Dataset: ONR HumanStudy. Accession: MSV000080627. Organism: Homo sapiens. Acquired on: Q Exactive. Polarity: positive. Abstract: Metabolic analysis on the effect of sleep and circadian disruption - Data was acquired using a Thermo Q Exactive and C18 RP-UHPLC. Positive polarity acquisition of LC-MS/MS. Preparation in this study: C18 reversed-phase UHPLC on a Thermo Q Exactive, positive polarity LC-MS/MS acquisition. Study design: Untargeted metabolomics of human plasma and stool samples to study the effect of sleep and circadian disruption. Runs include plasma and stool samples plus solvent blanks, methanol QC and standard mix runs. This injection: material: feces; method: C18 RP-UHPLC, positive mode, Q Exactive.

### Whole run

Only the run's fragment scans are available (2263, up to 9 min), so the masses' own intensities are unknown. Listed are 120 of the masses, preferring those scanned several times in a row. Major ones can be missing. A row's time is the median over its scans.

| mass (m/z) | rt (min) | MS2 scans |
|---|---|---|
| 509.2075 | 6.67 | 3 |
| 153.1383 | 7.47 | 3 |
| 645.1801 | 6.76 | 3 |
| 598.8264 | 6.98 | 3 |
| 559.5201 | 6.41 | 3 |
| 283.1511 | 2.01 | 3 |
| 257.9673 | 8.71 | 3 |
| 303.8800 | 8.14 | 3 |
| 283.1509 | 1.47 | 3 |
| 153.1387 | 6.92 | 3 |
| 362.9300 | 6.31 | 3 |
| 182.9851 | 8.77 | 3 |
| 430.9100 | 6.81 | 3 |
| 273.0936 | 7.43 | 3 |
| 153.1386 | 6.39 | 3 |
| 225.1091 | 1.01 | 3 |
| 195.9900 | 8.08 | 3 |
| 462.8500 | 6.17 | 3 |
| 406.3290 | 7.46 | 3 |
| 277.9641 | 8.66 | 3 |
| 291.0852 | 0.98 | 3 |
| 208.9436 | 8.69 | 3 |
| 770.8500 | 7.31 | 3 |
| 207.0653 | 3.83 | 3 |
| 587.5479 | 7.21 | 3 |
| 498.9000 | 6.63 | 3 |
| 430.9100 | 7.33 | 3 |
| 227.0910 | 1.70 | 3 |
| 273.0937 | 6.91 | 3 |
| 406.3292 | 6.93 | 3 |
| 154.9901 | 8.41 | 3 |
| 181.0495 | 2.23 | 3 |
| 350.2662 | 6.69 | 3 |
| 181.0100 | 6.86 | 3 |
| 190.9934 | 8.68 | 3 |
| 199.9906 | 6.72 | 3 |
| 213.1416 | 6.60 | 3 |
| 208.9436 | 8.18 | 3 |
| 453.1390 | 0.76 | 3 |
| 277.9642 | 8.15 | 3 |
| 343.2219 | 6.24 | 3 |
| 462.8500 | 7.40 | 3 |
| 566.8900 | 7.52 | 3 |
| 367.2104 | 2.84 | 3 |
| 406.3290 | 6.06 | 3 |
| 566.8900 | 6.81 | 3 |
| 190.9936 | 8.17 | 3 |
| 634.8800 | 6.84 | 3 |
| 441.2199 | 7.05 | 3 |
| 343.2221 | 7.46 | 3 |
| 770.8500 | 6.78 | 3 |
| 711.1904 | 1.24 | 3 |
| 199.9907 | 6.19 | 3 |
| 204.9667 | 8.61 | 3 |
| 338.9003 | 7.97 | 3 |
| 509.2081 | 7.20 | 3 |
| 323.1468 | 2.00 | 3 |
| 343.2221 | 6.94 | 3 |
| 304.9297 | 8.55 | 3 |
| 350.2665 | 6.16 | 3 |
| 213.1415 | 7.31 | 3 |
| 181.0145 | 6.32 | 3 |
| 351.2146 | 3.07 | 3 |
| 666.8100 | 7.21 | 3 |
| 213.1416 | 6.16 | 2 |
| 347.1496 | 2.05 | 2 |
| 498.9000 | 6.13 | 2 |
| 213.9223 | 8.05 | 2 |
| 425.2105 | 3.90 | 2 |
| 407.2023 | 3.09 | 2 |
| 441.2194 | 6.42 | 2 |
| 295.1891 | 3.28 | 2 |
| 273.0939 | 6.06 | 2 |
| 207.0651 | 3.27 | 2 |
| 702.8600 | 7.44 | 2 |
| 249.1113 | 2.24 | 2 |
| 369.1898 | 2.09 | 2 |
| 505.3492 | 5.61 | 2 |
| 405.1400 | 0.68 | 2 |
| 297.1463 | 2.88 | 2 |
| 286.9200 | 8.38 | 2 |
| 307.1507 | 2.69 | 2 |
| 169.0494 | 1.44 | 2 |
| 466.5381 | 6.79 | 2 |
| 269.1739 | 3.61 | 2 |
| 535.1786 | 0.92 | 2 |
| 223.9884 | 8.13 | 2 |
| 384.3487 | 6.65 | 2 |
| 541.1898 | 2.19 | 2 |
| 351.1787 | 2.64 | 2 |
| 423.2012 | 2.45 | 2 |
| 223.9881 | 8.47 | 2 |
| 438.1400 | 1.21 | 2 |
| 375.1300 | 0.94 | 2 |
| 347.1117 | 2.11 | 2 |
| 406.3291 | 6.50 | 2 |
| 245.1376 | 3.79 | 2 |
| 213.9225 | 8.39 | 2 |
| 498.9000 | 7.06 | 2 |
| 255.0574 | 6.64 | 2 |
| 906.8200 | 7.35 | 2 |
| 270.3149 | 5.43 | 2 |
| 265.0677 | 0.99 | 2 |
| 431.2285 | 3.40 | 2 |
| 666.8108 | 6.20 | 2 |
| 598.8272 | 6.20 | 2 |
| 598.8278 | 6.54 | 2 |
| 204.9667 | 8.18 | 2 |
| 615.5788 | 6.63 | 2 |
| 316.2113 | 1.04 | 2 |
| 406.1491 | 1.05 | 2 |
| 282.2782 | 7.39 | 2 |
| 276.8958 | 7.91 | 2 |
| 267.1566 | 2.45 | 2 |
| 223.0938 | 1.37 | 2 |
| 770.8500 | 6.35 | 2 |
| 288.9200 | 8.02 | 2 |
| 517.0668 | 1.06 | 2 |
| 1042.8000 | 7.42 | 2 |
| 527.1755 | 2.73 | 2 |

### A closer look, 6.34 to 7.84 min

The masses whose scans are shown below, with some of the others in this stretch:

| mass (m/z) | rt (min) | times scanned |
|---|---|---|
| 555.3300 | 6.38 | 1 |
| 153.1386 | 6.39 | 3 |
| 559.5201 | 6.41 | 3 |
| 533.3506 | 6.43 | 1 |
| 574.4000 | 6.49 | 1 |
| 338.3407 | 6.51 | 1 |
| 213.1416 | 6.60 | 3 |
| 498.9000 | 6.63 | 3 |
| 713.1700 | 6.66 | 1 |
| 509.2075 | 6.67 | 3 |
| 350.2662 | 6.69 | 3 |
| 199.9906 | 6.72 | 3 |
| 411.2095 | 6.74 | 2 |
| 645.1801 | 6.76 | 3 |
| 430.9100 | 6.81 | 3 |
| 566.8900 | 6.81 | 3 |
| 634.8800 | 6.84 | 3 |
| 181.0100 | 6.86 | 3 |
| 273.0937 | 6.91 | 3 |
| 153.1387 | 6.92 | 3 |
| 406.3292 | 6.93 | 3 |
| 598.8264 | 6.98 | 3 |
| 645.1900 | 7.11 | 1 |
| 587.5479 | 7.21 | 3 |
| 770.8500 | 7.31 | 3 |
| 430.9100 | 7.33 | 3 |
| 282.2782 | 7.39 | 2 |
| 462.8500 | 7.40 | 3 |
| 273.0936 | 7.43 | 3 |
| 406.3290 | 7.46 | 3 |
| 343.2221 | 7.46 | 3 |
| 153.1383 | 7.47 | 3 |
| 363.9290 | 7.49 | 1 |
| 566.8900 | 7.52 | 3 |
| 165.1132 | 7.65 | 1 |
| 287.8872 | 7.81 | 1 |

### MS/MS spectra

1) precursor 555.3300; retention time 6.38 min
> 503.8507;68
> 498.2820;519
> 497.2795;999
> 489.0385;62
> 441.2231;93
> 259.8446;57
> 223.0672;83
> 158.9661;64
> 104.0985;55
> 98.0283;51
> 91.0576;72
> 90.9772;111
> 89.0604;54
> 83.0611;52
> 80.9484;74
Small ions: 89.0604 C4H9O2+, 83.0611 C4H7N2+.

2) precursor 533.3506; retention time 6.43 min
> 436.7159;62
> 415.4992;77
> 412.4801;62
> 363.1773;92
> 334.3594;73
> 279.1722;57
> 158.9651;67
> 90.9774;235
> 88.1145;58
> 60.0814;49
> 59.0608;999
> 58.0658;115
Composition C30H50N2O4P+; not identified further. This ion alone may not settle the call. Estimated probability 0.93.
Peak assignments: 58.0658: C3H8N+ | 59.0608: C2H7N2+ | 60.0814: C3H10N+ | 279.1722: C13H28O4P+

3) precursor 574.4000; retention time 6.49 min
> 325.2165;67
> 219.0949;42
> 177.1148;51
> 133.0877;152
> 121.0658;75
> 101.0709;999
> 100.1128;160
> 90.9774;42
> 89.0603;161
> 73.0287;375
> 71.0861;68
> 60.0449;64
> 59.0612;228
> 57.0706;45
Small ions: 101.0709 C4H9N2O+, 100.1128 C6H14N+, 89.0603 C4H9O2+, 73.0287 C3H5O2+, 71.0861 C5H11+, 60.0449 C2H6NO+, 59.0612 C2H7N2+. Commonly read as 89.0603 (polyethylene glycol unit), though other structures fit.

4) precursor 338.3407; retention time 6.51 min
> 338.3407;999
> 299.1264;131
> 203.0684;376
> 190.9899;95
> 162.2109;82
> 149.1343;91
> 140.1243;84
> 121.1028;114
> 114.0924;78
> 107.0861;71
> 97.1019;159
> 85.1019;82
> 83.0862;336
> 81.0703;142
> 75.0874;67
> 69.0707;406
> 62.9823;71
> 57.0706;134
Composition C22H44NO+; not identified further. Estimated probability 0.95.
Peak assignments: 57.0706: C4H9+ | 69.0707: C5H9+ | 81.0703: C6H9+ | 83.0862: C6H11+ | 85.1019: C6H13+ | 97.1019: C7H13+ | 107.0861: C8H11+ | 338.3407: C22H44NO+ precursor

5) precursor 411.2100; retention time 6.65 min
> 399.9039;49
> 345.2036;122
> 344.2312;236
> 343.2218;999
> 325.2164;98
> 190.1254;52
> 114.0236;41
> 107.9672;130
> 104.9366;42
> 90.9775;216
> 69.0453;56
Small ions: 69.0453 C3H5N2+. Formula candidates: C24H31N2O2S+, score 0.25.

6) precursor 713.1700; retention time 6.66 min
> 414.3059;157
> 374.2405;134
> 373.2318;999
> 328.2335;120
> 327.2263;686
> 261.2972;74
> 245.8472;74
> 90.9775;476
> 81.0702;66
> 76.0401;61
Small ions: 81.0702 C6H9+, 76.0401 C2H6NO2+.

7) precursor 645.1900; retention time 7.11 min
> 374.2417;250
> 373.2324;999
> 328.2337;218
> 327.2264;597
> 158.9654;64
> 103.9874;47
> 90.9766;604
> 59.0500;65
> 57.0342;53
Small ions: 59.0500 C3H7O+, 57.0342 C3H5O+.

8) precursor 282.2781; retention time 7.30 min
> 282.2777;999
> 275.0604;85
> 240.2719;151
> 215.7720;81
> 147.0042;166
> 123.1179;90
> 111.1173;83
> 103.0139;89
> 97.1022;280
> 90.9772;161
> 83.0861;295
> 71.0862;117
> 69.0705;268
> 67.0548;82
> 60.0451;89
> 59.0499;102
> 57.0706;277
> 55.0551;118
Composition C18H36NO+; not identified further. Possibly formed in the source. Estimated probability 1.00.
Peak assignments: 55.0551: C4H7+ | 57.0706: C4H9+ | 59.0499: C3H7O+ | 60.0451: C2H6NO+ | 67.0548: C5H7+ | 69.0705: C5H9+ | 71.0862: C5H11+ | 83.0861: C6H11+ | 97.1022: C7H13+ | 111.1173: C8H15+ | 282.2777: C18H36NO+ precursor

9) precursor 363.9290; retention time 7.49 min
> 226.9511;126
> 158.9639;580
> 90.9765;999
Reads as inorganic or metal-containing ion. Estimated probability 0.80.

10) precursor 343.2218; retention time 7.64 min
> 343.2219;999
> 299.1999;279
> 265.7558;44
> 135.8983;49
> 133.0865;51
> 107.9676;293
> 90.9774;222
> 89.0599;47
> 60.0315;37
Small ions: 133.0865 C6H13O3+, 89.0599 C4H9O2+. Commonly read as 133.0865 (polyethylene glycol unit), 89.0599 (polyethylene glycol unit), though other structures fit.

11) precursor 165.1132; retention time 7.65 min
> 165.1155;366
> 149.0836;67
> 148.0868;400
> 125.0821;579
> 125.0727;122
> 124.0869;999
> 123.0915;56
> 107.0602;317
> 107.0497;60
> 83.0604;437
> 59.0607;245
Composition C8H13N4+; not identified further. Estimated probability 1.00.
Peak assignments: 59.0607: C2H7N2+ | 83.0604: C4H7N2+ | 107.0602: C6H7N2+ | 123.0915: C7H11N2+ | 124.0869: C6H10N3+ | 125.0821: C5H9N4+ | 148.0868: C8H10N3+

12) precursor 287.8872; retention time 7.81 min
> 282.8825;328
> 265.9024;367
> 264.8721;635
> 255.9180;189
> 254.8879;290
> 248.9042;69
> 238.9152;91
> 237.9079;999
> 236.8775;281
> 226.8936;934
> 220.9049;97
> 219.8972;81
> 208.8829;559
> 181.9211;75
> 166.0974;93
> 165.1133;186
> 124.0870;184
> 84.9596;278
Reads as inorganic or metal-containing ion. Estimated probability 0.80.

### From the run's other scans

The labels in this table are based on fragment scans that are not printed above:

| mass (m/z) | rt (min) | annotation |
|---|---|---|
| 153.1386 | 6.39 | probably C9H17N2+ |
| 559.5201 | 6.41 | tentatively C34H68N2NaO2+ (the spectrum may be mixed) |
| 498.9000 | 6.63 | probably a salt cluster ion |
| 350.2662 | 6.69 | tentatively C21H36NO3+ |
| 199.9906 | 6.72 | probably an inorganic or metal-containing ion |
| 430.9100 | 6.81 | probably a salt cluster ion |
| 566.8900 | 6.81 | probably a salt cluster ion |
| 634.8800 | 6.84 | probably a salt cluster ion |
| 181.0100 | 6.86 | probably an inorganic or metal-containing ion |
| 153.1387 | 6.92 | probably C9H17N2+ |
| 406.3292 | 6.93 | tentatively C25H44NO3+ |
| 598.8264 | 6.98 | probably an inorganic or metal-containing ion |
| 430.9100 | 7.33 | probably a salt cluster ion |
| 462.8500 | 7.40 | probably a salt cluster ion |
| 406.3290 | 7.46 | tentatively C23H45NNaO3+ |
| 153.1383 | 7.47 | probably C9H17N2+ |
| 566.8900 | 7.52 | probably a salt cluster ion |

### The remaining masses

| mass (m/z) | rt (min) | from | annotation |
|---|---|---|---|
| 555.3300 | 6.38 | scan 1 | unassigned |
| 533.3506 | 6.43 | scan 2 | probably C30H50N2O4P+ |
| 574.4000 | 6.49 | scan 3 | unassigned |
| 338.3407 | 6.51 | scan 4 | C22H44NO+ |
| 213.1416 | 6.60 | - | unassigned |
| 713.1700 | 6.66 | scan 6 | unassigned |
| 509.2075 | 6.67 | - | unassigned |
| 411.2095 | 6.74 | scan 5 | unassigned |
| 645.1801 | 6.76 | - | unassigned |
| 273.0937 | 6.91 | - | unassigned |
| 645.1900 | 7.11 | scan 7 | unassigned |
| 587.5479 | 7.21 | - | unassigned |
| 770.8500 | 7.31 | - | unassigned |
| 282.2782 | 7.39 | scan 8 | C18H36NO+ |
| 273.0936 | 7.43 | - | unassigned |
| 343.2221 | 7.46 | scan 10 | unassigned |
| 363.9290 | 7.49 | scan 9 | probably an inorganic or metal-containing ion |
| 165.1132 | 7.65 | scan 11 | C8H13N4+ |
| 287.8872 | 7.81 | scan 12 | probably an inorganic or metal-containing ion |